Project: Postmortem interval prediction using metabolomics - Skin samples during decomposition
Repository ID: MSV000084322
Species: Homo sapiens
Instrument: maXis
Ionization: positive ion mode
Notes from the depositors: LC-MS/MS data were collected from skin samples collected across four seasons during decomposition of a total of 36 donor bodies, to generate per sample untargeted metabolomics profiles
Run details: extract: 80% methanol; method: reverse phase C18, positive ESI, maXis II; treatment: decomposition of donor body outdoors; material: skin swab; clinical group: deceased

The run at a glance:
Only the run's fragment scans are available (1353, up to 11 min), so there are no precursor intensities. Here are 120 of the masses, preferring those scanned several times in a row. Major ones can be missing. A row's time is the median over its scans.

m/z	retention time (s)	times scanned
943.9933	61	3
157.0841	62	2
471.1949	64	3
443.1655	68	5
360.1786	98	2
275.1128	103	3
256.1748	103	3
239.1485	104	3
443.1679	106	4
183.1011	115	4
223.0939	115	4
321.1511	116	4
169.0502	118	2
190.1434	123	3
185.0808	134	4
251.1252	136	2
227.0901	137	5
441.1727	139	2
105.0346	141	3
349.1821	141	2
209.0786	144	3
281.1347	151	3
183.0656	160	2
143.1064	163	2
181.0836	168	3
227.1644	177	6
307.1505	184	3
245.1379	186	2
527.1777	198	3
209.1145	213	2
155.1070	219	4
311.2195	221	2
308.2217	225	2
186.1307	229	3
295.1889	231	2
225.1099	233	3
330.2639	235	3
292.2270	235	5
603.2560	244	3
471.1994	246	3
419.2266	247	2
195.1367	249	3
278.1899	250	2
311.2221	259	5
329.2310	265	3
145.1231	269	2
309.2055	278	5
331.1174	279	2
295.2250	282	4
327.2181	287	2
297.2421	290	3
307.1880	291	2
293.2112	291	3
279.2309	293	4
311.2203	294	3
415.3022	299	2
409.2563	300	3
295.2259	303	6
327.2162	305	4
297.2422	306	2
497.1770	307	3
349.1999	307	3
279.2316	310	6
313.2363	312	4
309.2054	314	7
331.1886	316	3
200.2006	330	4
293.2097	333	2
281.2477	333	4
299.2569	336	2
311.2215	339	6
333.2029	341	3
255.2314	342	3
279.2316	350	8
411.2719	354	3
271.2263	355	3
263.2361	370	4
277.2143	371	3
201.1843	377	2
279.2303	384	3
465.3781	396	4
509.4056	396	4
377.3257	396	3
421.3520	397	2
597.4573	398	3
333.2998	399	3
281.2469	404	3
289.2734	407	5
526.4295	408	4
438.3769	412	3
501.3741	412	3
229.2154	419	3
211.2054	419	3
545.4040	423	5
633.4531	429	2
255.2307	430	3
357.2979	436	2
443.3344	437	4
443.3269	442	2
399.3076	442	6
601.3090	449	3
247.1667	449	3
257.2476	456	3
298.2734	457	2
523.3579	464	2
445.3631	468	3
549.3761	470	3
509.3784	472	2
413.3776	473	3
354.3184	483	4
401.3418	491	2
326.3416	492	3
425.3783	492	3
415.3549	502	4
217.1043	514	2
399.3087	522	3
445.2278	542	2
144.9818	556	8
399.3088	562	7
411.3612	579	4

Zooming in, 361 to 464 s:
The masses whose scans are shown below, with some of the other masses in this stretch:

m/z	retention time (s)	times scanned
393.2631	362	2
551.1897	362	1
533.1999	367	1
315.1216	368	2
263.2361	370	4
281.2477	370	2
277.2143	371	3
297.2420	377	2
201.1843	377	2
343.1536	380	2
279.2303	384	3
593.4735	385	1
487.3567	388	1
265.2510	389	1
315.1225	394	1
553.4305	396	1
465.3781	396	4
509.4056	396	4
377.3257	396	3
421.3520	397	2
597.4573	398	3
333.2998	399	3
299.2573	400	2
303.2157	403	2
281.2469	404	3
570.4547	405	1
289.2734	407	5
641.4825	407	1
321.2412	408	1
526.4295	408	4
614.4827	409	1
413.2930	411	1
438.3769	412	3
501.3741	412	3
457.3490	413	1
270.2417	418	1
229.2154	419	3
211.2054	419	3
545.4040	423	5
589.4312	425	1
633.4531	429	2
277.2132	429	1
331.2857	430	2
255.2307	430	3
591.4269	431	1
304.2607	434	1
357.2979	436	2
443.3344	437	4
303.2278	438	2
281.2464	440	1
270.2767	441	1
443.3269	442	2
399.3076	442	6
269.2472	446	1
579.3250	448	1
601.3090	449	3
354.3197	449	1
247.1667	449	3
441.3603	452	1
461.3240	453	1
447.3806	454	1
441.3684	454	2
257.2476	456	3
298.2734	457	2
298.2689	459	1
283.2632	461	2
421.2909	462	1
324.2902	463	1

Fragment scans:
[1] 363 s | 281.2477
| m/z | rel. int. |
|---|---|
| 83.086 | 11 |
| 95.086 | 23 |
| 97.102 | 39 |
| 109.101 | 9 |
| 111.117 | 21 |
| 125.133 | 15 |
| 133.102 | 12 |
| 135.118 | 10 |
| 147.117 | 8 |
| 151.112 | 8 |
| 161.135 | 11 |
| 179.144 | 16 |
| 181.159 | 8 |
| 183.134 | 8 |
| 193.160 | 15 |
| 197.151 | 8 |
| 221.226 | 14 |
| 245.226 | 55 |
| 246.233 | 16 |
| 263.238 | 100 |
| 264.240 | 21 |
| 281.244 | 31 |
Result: C18H33O2+; most likely C18H32O2 as [M+H]+. No structure assigned. Confidence 0.95.
Fragment ions: 83.086 C6H11+ (loss of C12H22O2) | 95.086 C7H11+ (loss of C11H22O2) | 97.102 C7H13+ (loss of C11H20O2) | 109.101 C8H13+ (loss of C10H20O2) | 111.117 C8H15+ (loss of C10H18O2) | 125.133 C9H17+ (loss of C9H16O2) | 133.102 C10H13+ | 135.118 C10H15+ (loss of C8H18O2) | 147.117 C11H15+ | 151.112 C10H15O+ (loss of C8H18O) | 179.144 C12H19O+ (loss of C6H14O) | 181.159 C12H21O+ (loss of C6H12O) | 193.160 C13H21O+ (loss of C5H12O) | 221.226 C16H29+ (loss of C2H4O2) | 245.226 C18H29+ (loss of 2 H2O) | 263.238 C18H31O+ (loss of H2O)

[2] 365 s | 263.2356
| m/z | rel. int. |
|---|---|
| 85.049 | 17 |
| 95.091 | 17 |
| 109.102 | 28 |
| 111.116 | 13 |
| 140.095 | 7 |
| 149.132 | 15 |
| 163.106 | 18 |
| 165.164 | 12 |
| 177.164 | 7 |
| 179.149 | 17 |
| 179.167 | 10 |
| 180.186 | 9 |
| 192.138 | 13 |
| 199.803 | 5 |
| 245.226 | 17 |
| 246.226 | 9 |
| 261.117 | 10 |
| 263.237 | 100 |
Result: Elutes with scan 1, and together they fit one molecule, C18H32O2, as [M+H]+ there and [M+H-H2O]+ here. So this ion is probably C18H31O+.

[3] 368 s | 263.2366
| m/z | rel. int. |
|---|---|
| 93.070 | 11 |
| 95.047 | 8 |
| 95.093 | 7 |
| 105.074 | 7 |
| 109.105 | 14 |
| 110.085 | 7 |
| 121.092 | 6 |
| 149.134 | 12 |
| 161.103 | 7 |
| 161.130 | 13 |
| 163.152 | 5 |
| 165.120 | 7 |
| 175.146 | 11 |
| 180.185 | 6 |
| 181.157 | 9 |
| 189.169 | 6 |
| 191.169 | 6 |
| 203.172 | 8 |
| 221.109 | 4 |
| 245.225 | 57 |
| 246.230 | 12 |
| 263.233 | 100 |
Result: Appears at about the same time as scan 1, and the two masses fit one molecule, C18H32O2, as [M+H]+ there and [M+H-H2O]+ here. Going by this scan only: Precursor loses H2O to 245.225. Formula candidates: C18H31O+, score 0.67. Assuming C18H31O+: fragment formulas: 245.225 C18H29+, 149.134 C11H17+, 93.070 C7H9+. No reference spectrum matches.

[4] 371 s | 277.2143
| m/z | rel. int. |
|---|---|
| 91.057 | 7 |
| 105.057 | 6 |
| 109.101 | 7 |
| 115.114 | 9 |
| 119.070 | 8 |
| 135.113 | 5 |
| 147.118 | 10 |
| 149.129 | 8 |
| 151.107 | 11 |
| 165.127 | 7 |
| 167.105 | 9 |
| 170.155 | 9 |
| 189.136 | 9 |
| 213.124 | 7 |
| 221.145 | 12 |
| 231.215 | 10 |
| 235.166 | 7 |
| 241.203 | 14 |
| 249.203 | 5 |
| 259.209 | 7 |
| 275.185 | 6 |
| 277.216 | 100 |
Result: Ion formula C18H29O2+; adduct and structure open. This scan alone may not settle the call.

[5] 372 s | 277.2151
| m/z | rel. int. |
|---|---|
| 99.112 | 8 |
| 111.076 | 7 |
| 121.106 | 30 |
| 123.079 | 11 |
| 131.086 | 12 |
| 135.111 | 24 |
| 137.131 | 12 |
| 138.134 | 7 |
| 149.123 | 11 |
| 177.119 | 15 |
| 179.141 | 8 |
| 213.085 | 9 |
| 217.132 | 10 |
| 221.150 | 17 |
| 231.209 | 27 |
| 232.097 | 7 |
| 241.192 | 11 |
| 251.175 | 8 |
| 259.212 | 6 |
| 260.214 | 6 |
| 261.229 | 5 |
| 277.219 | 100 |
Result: Ion formula C18H29O2+; adduct and structure open. This scan alone may not settle the call.

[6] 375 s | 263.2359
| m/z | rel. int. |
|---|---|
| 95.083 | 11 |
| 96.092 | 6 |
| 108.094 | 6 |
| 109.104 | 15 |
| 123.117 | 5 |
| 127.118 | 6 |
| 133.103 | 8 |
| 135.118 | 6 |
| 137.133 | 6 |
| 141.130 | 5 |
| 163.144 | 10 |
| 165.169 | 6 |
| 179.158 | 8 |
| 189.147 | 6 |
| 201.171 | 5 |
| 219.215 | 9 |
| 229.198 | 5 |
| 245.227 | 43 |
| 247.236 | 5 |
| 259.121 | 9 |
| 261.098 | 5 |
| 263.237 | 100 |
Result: Appears at about the same time as scan 1, and the two masses fit one molecule, C18H32O2, as [M+H]+ there and [M+H-H2O]+ here. The ion is then C18H31O+.

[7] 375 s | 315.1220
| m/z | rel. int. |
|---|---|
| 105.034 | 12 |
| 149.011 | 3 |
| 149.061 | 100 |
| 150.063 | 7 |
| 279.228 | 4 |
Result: [M+H]+ of C18H18O5, probably Diethylene glycol dibenzoate, O=C(OCCOCCOC(=O)c1ccccc1)c1ccccc1. This scan alone may not settle the call. Confidence 0.87.
Fragment ions: 105.034 C7H5O+ benzoyl | 149.061 C9H9O2+ (loss of C9H10O3)
Possible structures for C18H18O5 [M+H]+ (probability): Diethylene glycol dibenzoate, O=C(OCCOCCOC(=O)c1ccccc1)c1ccccc1 87% | none of these 13%

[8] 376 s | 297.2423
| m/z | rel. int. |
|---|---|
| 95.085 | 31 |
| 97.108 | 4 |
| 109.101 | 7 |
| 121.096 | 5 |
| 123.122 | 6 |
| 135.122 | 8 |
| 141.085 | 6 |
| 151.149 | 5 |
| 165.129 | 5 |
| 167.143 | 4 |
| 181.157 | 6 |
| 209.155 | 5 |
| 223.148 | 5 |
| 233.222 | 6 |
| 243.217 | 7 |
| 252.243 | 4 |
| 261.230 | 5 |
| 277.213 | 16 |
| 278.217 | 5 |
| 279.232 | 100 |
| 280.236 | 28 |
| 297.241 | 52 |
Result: C18H33O3+; most likely C18H32O3 as [M+H]+. No structure assigned. Confidence 0.85.
Fragment ions: 95.085 C7H11+ | 109.101 C8H13+ (loss of C10H20O3) | 151.149 C11H19+ (loss of C7H14O3) | 165.129 C11H17O+ (loss of C7H16O2) | 167.143 C11H19O+ (loss of C7H14O2) | 181.157 C12H21O+ (loss of C6H12O2) | 209.155 C13H21O2+ (loss of C5H12O) | 279.232 C18H31O2+ (loss of H2O) | 297.241 C18H33O3+ (precursor)

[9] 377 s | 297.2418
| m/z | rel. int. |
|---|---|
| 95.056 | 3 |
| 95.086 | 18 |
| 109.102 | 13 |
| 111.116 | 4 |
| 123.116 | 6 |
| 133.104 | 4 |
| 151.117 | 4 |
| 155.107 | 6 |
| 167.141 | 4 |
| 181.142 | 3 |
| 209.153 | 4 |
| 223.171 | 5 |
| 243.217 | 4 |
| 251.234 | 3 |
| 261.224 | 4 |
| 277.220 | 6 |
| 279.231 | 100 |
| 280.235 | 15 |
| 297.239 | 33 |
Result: Ion formula C18H33O3+; adduct and structure open. Confidence 1.00.
Fragment ions: 95.086 C7H11+ | 109.102 C8H13+ (loss of C10H20O3) | 123.116 C9H15+ (loss of C9H18O3) | 155.107 C9H15O2+ (loss of C9H18O) | 223.171 C14H23O2+ (loss of C4H10O) | 279.231 C18H31O2+ (loss of H2O) | 297.239 C18H33O3+ (precursor)

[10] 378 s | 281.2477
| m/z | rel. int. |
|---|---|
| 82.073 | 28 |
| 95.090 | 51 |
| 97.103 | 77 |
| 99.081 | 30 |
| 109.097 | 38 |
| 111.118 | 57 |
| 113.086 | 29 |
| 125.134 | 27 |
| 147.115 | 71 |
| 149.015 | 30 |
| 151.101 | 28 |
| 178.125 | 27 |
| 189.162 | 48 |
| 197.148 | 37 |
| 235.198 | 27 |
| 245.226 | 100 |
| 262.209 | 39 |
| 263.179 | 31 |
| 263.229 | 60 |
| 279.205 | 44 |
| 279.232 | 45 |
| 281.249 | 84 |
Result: Tentative composition C18H33O2+. Much of the strong signal is not assigned to this ion.

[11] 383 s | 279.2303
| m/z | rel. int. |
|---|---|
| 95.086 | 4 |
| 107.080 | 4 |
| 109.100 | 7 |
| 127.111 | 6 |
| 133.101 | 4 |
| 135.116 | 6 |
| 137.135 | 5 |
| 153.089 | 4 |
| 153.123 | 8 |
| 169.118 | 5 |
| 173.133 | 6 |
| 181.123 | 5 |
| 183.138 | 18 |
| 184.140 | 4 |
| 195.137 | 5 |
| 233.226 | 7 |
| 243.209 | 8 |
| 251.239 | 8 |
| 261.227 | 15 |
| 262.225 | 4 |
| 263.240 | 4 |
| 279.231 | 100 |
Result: Tentative composition C18H31O2+. Confidence 0.88.
Fragment ions: 95.086 C7H11+ (loss of C11H20O2) | 109.100 C8H13+ (loss of C10H18O2) | 127.111 C8H15O+ (loss of C10H16O) | 133.101 C10H13+ (loss of C8H18O2) | 135.116 C10H15+ (loss of C8H16O2) | 153.089 C9H13O2+ (loss of C9H18) | 181.123 C11H17O2+ (loss of C7H14) | 183.138 C11H19O2+ (loss of C7H12) | 195.137 C12H19O2+ (loss of C6H12) | 233.226 C17H29+ (loss of CH2O2) | 243.209 C18H27+ (loss of 2 H2O) | 251.239 C17H31O+ (loss of CO) | 279.231 C18H31O2+ (precursor)

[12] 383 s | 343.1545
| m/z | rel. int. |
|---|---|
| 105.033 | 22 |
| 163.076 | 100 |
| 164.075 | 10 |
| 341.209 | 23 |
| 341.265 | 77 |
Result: [M+H]+ of C20H22O5; best candidate, uncertain: Di(propylene glycol) dibenzoate, CC(COCC(C)OC(=O)c1ccccc1)OC(=O)c1ccccc1. This scan alone may not settle the call. Confidence 0.59.
Fragment ions: 105.033 C7H5O+ | 163.076 C10H11O2+ (loss of C10H12O3)
Possible structures for C20H22O5 [M+H]+ (probability): Di(propylene glycol) dibenzoate, CC(COCC(C)OC(=O)c1ccccc1)OC(=O)c1ccccc1 59% | 2-(2-benzoyloxypropoxy)propyl benzoate, CC(COC(=O)c1ccccc1)OCC(C)OC(=O)c1ccccc1 8% | 3-(3-benzoyloxypropoxy)propyl benzoate, O=C(OCCCOCCCOC(=O)c1ccccc1)c1ccccc1 6% | none of these 27%

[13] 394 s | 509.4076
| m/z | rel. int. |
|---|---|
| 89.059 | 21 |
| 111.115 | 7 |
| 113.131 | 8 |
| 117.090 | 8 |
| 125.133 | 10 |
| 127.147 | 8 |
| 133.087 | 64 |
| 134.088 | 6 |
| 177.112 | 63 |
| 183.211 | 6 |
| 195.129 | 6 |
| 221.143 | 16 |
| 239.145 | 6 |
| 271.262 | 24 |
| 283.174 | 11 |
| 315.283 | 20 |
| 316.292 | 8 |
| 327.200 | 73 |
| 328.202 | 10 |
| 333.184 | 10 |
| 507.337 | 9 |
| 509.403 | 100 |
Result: C27H57O8+; most likely C27H56O8 as [M+H]+. No structure assigned. This scan alone may not settle the call. Confidence 0.84.
Fragment ions: 111.115 C8H15+ | 117.090 C6H13O2+ | 125.133 C9H17+ | 127.147 C9H19+ | 183.211 C13H27+ | 271.262 C17H35O2+ | 283.174 C12H27O7+ | 327.200 C14H31O8+ (loss of C13H26) | 509.403 C27H57O8+ (precursor)
Possible structures for C27H56O8 [M+H]+ (probability): CCCCCCCCCCCCCOCCOCCOCCOCCOCCOCCOCCO 22% | CC(C)CCCCCCCCCCOCCOCCOCCOCCOCCOCCOCCO 9% | none of these 69%

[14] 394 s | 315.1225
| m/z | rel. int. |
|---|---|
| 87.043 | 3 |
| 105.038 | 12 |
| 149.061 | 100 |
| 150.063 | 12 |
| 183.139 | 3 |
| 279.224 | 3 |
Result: [M+H]+ of C18H18O5, probably Diethylene glycol dibenzoate, O=C(OCCOCCOC(=O)c1ccccc1)c1ccccc1. This scan alone may not settle the call. Confidence 0.87.
Fragment ions: 149.061 C9H9O2+ (loss of C9H10O3)
Possible structures for C18H18O5 [M+H]+ (probability): Diethylene glycol dibenzoate, O=C(OCCOCCOC(=O)c1ccccc1)c1ccccc1 87% | none of these 13%

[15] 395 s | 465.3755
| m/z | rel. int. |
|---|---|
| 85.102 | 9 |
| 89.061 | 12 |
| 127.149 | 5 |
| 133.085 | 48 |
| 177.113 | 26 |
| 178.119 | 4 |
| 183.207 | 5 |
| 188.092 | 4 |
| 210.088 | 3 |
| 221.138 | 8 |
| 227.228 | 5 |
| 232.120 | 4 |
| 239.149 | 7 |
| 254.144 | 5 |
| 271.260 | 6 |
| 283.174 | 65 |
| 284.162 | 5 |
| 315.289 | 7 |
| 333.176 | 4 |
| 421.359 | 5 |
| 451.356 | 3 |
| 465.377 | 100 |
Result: C25H53O7+; most likely C25H52O7 as [M+H]+. No structure assigned. Confidence 0.95.
Fragment ions: 85.102 C6H13+ | 127.149 C9H19+ | 239.149 C10H23O6+ | 283.174 C12H27O7+ (loss of C13H26) | 315.289 C19H39O3+ (loss of C6H14O4) | 465.377 C25H53O7+ (precursor)
Possible structures for C25H52O7 [M+H]+ (probability): CCCCCCCCCCCCCOCCOCCOCCOCCOCCOCCO 34% | CC(C)CCCCCCCCCCOCCOCCOCCOCCOCCOCCO 13% | none of these 53%

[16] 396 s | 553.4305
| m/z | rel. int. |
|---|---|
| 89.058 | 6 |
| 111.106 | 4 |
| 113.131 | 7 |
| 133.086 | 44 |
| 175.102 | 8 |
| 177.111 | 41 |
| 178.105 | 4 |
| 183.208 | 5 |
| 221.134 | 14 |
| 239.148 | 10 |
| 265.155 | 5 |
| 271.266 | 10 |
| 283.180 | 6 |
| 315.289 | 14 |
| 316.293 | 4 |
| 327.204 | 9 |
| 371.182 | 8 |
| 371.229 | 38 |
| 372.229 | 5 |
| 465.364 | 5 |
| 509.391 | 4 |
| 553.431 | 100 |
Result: C29H61O9+; most likely C29H60O9 as [M+H]+. No structure assigned. Confidence 0.93.
Fragment ions: 89.058 C4H9O2+ | 133.086 C6H13O3+ | 177.111 C8H17O4+ | 221.134 C17H17+ | 239.148 C10H23O6+ | 271.266 C17H35O2+ | 315.289 C19H39O3+ | 327.204 C14H31O8+ | 371.229 C16H35O9+ (loss of C13H26) | 553.431 C29H61O9+ (precursor)
Possible structures for C29H60O9 [M+H]+ (probability): CCCCCCCCCCCCCOCCOCCOCCOCCOCCOCCOCCOCCO 36% | CC(C)CCCCCCCCCCOCCOCCOCCOCCOCCOCCOCCOCCO 5% | none of these 59%

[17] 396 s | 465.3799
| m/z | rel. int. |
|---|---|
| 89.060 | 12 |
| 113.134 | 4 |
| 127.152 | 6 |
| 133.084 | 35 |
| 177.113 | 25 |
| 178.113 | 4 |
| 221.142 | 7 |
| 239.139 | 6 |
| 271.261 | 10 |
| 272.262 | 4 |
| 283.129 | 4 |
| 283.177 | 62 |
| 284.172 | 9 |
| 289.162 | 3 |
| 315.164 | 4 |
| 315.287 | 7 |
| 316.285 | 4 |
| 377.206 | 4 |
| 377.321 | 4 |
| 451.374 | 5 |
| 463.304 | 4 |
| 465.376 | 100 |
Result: Tentative composition C25H53O7+. Confidence 0.54.
Fragment ions: 271.261 C17H35O2+ (loss of C8H18O5) | 283.177 C12H27O7+ (loss of C13H26) | 315.287 C19H39O3+ (loss of C6H14O4) | 465.376 C25H53O7+ (precursor)
Possible structures for C25H52O7 [M+H]+ (probability): CCCCCCCCCCCCCOCCOCCOCCOCCOCCOCCO 34% | none of these 66%

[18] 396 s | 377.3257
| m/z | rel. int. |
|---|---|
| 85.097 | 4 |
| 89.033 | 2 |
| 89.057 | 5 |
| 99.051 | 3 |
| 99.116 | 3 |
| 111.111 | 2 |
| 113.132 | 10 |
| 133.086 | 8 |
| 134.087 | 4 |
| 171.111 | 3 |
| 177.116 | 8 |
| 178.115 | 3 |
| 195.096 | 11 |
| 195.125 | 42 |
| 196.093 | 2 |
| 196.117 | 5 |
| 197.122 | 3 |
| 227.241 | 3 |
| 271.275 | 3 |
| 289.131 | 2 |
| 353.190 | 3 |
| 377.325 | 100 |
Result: Ion formula C21H45O5+; adduct and structure open. This scan alone may not settle the call.

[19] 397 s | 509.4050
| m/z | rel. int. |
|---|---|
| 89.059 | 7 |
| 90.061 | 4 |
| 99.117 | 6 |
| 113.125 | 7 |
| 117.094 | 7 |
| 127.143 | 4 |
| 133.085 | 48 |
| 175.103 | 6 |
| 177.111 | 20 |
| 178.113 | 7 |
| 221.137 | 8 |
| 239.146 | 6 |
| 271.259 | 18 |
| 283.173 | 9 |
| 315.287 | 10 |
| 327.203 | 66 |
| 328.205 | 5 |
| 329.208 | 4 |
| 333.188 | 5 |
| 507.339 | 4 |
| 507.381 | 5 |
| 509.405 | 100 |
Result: Tentative composition C27H57O8+. This scan alone may not settle the call. Confidence 0.82.
Fragment ions: 99.117 C7H15+ | 283.173 C12H27O7+ | 315.287 C19H39O3+ (loss of C8H18O5) | 327.203 C14H31O8+ (loss of C13H26) | 509.405 C27H57O8+ (precursor)
Possible structures for C27H56O8 [M+H]+ (probability): CCCCCCCOCCOCCOCCOCCOCCOCCOCCOCCCCCC 10% | CCCCCCCCOCCOCCOCCOCCOCCOCCOCCOCCCCC 8% | CCCCCCCCCCCCC(COCCOCCOCCOCCOCCOCCO)OC 5% | CCCCCCCCC(CCCC)OCCOCCOCCOCCOCCOCCOCCO 4% | CCCCCCCCCCCCCOCCOCCOCCOCCOCCOCCOCCO 3% | none of these 70%

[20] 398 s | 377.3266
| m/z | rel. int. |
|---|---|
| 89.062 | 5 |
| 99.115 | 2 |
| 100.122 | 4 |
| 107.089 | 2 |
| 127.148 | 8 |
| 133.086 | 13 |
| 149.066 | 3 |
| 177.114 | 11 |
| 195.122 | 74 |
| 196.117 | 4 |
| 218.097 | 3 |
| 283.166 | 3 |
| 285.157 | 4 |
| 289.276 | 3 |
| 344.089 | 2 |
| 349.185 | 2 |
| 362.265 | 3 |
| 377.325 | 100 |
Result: C21H45O5+; most likely C21H44O5 as [M+H]+. No structure assigned. This scan alone may not settle the call. Confidence 0.87.
Fragment ions: 127.148 C9H19+ | 195.122 C8H19O5+ (loss of C13H26) | 377.325 C21H45O5+ (precursor)
Possible structures for C21H44O5 [M+H]+ (probability): 2-[2-[2-(2-tridecoxyethoxy)ethoxy]ethoxy]ethanol, CCCCCCCCCCCCCOCCOCCOCCOCCO 31% | 1-[2-[2-[2-(2-pentoxyethoxy)ethoxy]ethoxy]ethoxy]octane, CCCCCCCCOCCOCCOCCOCCOCCCCC 4% | 2-[2-[2-(2-tridecan-5-yloxyethoxy)ethoxy]ethoxy]ethanol, CCCCCCCCC(CCCC)OCCOCCOCCOCCO 3% | 1-[2-[2-[2-(2-hexoxyethoxy)ethoxy]ethoxy]ethoxy]heptane, CCCCCCCOCCOCCOCCOCCOCCCCCC 3% | 2-[2-[2-(2-tridecan-6-yloxyethoxy)ethoxy]ethoxy]ethanol, CCCCCCCC(CCCCC)OCCOCCOCCOCCO 3% | none of these 56%

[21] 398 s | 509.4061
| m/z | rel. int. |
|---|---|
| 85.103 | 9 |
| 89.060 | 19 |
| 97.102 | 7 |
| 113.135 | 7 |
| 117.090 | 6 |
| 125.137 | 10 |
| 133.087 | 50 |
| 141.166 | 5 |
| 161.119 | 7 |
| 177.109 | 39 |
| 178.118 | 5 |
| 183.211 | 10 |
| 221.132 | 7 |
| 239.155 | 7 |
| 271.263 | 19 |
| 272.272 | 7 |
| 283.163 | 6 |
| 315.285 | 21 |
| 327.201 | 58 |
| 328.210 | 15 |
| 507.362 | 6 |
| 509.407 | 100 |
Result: C27H57O8+; most likely C27H56O8 as [M+H]+. No structure assigned. Confidence 0.83.
Fragment ions: 85.103 C6H13+ | 97.102 C7H13+ | 117.090 C6H13O2+ | 161.119 C8H17O3+ | 183.211 C13H27+ | 271.263 C17H35O2+ | 327.201 C14H31O8+ (loss of C13H26) | 509.407 C27H57O8+ (precursor)
Possible structures for C27H56O8 [M+H]+ (probability): CCCCCCCCCCCCCOCCOCCOCCOCCOCCOCCOCCO 26% | CC(C)CCCCCCCCCCOCCOCCOCCOCCOCCOCCOCCO 11% | none of these 63%

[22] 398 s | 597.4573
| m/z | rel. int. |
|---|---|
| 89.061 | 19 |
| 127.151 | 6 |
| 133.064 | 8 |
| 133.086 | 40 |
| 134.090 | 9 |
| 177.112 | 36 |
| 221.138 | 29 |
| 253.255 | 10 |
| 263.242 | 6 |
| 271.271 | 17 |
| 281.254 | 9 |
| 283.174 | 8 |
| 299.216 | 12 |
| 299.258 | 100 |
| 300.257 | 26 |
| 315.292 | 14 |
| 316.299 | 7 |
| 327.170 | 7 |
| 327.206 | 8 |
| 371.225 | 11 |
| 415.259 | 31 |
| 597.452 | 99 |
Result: Tentative composition C31H65O10+. Confidence 0.57.
Fragment ions: 89.061 C4H9O2+ | 133.064 C9H9O+ | 133.086 C6H13O3+ | 177.112 C8H17O4+ | 221.138 C10H21O5+ | 253.255 C17H33O+ | 283.174 C12H27O7+ | 299.258 C18H35O3+ | 315.292 C19H39O3+ | 371.225 C16H35O9+ | 597.452 C31H65O10+ (precursor)
Possible structures for C31H64O10 [M+H]+ (probability): CCCCCCCC(CCCCC)OCCOCCOCCOCCOCCOCCOCCOCCOCCO 15% | CCCCCCCCCCCCCOCCOCCOCCOCCOCCOCCOCCOCCOCCO 13% | CCCCCCCCCCC(C)COCCOCCOCCOCCOCCOCCOCCOCCOCCO 5% | none of these 67%

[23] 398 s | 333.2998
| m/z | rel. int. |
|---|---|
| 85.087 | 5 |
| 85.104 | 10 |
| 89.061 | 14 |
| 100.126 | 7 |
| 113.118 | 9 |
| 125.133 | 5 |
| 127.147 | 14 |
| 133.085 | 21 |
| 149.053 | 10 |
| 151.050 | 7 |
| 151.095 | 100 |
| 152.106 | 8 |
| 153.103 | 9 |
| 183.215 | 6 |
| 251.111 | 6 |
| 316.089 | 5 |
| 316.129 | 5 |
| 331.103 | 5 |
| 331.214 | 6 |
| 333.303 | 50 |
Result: Likely 2-[2-(2-tridecoxyethoxy)ethoxy]ethanol, CCCCCCCCCCCCCOCCOCCOCCO or a close isomer (C19H40O4, [M+H]+). Confidence 0.72.
Fragment ions: 125.133 C9H17+ | 127.147 C9H19+ | 151.095 C6H15O4+ (loss of C13H26) | 333.303 C19H41O4+ (precursor)

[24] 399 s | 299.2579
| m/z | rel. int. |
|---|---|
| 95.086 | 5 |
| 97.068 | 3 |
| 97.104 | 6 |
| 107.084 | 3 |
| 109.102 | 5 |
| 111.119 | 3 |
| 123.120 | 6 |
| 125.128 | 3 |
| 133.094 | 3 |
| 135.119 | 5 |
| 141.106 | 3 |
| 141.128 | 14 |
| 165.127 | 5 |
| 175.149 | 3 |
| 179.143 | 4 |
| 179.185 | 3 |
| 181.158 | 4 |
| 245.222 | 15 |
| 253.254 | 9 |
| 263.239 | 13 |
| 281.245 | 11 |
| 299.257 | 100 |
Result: Ion formula C18H35O3+; adduct and structure open. This scan alone may not settle the call.

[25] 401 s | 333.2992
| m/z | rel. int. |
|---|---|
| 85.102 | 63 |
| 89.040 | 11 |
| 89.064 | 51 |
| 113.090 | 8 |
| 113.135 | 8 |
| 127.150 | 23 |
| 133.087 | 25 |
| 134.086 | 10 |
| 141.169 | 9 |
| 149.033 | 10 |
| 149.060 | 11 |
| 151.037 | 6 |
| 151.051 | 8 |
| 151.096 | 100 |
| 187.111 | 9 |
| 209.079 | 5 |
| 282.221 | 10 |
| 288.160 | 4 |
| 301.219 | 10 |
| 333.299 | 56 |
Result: C19H41O4+; most likely C19H40O4 as [M+H]+. No structure assigned. This scan alone may not settle the call. Confidence 0.83.
Fragment ions: 85.102 C6H13+ | 151.096 C6H15O4+ (loss of C13H26) | 333.299 C19H41O4+ (precursor)
Possible structures for C19H40O4 [M+H]+ (probability): 2-[2-(2-tridecoxyethoxy)ethoxy]ethanol, CCCCCCCCCCCCCOCCOCCOCCO 35% | 2-[2-[2-(2-pentyloctoxy)ethoxy]ethoxy]ethanol, CCCCCCC(CCCCC)COCCOCCOCCO 3% | 2-[2-(2-tridecan-5-yloxyethoxy)ethoxy]ethanol, CCCCCCCCC(CCCC)OCCOCCOCCO 3% | 2-[2-(2-tridecan-6-yloxyethoxy)ethoxy]ethanol, CCCCCCCC(CCCCC)OCCOCCOCCO 3% | none of these 56%

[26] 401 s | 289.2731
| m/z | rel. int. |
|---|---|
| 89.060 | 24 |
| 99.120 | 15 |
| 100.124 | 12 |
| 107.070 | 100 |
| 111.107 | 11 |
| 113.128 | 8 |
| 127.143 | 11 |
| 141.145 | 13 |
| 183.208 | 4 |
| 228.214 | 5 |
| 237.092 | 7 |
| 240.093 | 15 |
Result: C17H37O3+; most likely C17H36O3 as [M+H]+. No structure assigned. This scan alone may not settle the call. Confidence 0.92.
Fragment ions: 107.070 C4H11O3+ (loss of C13H26)
Possible structures for C17H36O3 [M+H]+ (probability): 2-(2-tridecoxyethoxy)ethanol, CCCCCCCCCCCCCOCCOCCO 15% | none of these 85%

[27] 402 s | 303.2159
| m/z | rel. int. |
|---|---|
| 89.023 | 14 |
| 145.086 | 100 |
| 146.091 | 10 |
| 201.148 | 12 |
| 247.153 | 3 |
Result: C16H31O5+; most likely C16H30O5 as [M+H]+. No structure assigned. Confidence 0.99.
Fragment ions: 89.023 C3H5O3+ | 145.086 C7H13O3+ (loss of C9H18O2) | 201.148 C11H21O3+ (loss of C5H10O2)
Possible structures for C16H30O5 [M+H]+ (probability): dibutyl 2-butoxybutanedioate, CCCCOC(=O)CC(OCCCC)C(=O)OCCCC 50% | bis(2-methylpropyl) 2-(2-methylpropoxy)butanedioate, CC(C)COC(=O)CC(OCC(C)C)C(=O)OCC(C)C 15% | none of these 35%

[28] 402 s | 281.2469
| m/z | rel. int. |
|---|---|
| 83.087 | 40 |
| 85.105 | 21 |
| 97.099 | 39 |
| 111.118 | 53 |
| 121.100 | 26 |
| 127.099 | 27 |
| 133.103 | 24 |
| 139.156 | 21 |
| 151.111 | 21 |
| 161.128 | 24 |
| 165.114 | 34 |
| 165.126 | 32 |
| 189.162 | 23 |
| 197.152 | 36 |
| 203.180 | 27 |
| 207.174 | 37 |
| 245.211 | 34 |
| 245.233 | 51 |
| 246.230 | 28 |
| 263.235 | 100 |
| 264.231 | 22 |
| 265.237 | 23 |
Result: Precursor loses H2O to 263.235. Low-mass fragments fit 111.118 C8H15+, 97.099 C7H13+, 83.087 C6H11+. No formula scored well. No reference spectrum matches.

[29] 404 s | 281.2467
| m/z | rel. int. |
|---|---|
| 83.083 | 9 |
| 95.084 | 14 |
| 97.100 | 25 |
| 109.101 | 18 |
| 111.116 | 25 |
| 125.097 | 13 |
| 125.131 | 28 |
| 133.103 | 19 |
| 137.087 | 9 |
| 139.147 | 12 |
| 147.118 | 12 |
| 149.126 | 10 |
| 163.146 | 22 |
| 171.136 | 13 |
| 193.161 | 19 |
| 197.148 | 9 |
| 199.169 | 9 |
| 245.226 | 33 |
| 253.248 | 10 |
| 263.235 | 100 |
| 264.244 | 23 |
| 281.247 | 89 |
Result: Ion formula C18H33O2+; adduct and structure open. Confidence 1.00.
Fragment ions: 97.100 C7H13+ (loss of C11H20O2) | 109.101 C8H13+ (loss of C10H20O2) | 111.116 C8H15+ (loss of C10H18O2) | 125.097 C8H13O+ (loss of C10H20O) | 125.131 C9H17+ (loss of C9H16O2) | 133.103 C10H13+ | 139.147 C10H19+ (loss of C8H14O2) | 147.118 C11H15+ | 193.161 C13H21O+ (loss of C5H12O) | 199.169 C12H23O2+ (loss of C6H10) | 245.226 C18H29+ (loss of 2 H2O) | 263.235 C18H31O+ (loss of H2O) | 281.247 C18H33O2+ (precursor)

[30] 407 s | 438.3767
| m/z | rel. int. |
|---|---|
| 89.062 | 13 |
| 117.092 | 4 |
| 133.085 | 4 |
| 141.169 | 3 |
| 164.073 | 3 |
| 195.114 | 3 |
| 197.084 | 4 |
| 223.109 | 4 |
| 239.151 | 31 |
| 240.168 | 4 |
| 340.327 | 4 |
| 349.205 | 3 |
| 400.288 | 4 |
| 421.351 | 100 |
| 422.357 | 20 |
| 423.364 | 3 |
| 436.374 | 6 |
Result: C23H52NO6+; most likely C23H48O6 as [M+NH4]+. No structure assigned. Confidence 0.91.
Fragment ions: 421.351 C23H49O6+ (loss of NH3)
Possible structures for C23H48O6 [M+NH4]+ (probability): 2-[2-[2-[2-(2-tridecoxyethoxy)ethoxy]ethoxy]ethoxy]ethanol, CCCCCCCCCCCCCOCCOCCOCCOCCOCCO 37% | CCCCCCCCCCC(C)COCCOCCOCCOCCOCCO (in silico) 3% | none of these 60%

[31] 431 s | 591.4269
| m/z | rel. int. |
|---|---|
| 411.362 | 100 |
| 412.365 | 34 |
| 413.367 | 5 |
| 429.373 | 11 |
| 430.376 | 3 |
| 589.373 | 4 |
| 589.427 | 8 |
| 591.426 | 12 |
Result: C35H59O7+; most likely C35H58O7 as [M+H]+. No structure assigned. Confidence 0.94.
Fragment ions: 411.362 C29H47O+ (loss of C6H12O6) | 429.373 C29H49O2+ (loss of C6H10O5) | 591.426 C35H59O7+ (precursor)
Possible structures for C35H58O7 [M+H]+ (probability): CCC(CCC(C)C1CCC2C3C(=O)C=C4CC(OC5OC(CO)C(O)C(O)C5O)CCC4(C)C3CCC12C)C(C)C 47% | none of these 53%

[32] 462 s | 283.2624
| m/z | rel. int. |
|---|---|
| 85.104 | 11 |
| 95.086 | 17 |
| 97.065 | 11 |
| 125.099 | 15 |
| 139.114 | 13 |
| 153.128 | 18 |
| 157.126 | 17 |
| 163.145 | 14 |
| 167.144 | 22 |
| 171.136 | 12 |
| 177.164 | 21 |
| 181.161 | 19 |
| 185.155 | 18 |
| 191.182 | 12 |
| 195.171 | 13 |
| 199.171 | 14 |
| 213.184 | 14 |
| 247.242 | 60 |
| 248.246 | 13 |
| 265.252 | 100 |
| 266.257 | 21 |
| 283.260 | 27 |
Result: Ion formula C18H35O2+; adduct and structure open. Confidence 1.00.
Fragment ions: 95.086 C7H11+ (loss of C11H24O2) | 97.065 C6H9O+ (loss of C12H26O) | 153.128 C10H17O+ (loss of C8H18O) | 167.144 C11H19O+ (loss of C7H16O) | 171.136 C10H19O2+ (loss of C8H16) | 181.161 C12H21O+ (loss of C6H14O) | 185.155 C11H21O2+ (loss of C7H14) | 199.171 C12H23O2+ (loss of C6H12) | 213.184 C13H25O2+ (loss of C5H10) | 247.242 C18H31+ (loss of 2 H2O) | 265.252 C18H33O+ (loss of H2O)

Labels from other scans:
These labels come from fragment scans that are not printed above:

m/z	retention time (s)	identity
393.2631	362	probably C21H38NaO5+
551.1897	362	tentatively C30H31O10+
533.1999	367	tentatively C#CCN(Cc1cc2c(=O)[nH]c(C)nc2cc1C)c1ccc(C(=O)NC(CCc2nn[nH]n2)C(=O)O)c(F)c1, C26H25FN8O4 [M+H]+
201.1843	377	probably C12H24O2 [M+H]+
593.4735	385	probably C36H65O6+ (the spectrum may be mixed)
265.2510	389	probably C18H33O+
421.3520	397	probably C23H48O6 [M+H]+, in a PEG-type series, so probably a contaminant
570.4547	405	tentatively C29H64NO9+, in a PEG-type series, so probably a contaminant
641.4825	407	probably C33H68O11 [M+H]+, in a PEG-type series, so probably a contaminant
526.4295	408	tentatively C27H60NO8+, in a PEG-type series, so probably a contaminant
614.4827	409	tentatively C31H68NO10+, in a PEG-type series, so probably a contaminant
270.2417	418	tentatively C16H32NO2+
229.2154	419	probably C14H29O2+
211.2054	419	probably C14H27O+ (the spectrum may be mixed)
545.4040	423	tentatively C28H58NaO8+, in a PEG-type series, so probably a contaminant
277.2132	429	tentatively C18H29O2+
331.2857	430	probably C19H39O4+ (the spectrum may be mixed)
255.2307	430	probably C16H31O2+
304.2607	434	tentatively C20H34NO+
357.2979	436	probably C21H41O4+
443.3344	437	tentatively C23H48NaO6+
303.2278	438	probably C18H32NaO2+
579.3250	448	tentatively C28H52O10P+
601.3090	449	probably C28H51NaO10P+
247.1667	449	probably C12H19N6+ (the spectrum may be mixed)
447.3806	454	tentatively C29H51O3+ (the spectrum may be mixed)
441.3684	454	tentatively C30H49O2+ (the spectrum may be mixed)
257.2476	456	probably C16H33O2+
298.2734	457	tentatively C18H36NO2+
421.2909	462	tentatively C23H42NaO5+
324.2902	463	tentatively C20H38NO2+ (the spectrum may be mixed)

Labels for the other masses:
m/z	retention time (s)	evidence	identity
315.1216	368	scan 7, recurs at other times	likely Diethylene glycol dibenzoate, C18H18O5 [M+H]+, usually a lab contaminant (perhaps background, or a peak's tail)
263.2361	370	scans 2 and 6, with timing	probably [M+H-H2O]+ of the molecule that gives 281.2477 (C18H32O2)
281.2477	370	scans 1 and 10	probably C18H32O2 [M+H]+
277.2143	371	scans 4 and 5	probably C18H29O2+
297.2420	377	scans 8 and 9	probably C18H32O3 [M+H]+
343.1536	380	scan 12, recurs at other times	tentatively Di(propylene glycol) dibenzoate, C20H22O5 [M+H]+, usually a lab contaminant (perhaps background, or a peak's tail)
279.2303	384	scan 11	tentatively C18H31O2+
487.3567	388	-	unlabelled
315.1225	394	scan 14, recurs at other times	likely Diethylene glycol dibenzoate, C18H18O5 [M+H]+, usually a lab contaminant (perhaps background, or a peak's tail)
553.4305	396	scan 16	probably C29H60O9 [M+H]+, in a PEG-type series, so probably a contaminant
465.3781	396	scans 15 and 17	probably C25H52O7 [M+H]+, in a PEG-type series, so probably a contaminant
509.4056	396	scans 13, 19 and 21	probably C27H56O8 [M+H]+, in a PEG-type series, so probably a contaminant
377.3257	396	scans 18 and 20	probably C21H44O5 [M+H]+, in a PEG-type series, so probably a contaminant
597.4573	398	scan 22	tentatively C31H65O10+, in a PEG-type series, so probably a contaminant
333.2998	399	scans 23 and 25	likely 2-[2-(2-tridecoxyethoxy)ethoxy]ethanol or an isomer, C19H40O4 [M+H]+, usually a lab contaminant
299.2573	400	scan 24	probably C18H35O3+
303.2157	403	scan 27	probably C16H30O5 [M+H]+
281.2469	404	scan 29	C18H33O2+
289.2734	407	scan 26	probably C17H36O3 [M+H]+, in a PEG-type series, so probably a contaminant
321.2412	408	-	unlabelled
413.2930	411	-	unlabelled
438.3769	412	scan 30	probably C23H48O6 [M+NH4]+, in a PEG-type series, so probably a contaminant
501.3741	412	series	likely a PEG-type polymer or detergent, one of a series with steps of C2H4O
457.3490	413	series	likely a PEG-type polymer or detergent, one of a series with steps of C2H4O
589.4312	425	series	likely a PEG-type polymer or detergent, one of a series with steps of C2H4O
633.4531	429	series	likely a PEG-type polymer or detergent, one of a series with steps of C2H4O
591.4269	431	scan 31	probably C35H58O7 [M+H]+
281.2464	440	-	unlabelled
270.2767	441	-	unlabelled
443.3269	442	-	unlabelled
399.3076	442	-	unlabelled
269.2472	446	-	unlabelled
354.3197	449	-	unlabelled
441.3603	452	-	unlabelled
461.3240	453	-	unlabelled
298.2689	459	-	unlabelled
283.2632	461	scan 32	C18H35O2+

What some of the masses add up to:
- At 370 s, 2 masses probably come from one molecule, C18H32O2: 281.2477 [M+H]+ and 263.2361 [M+H-H2O]+.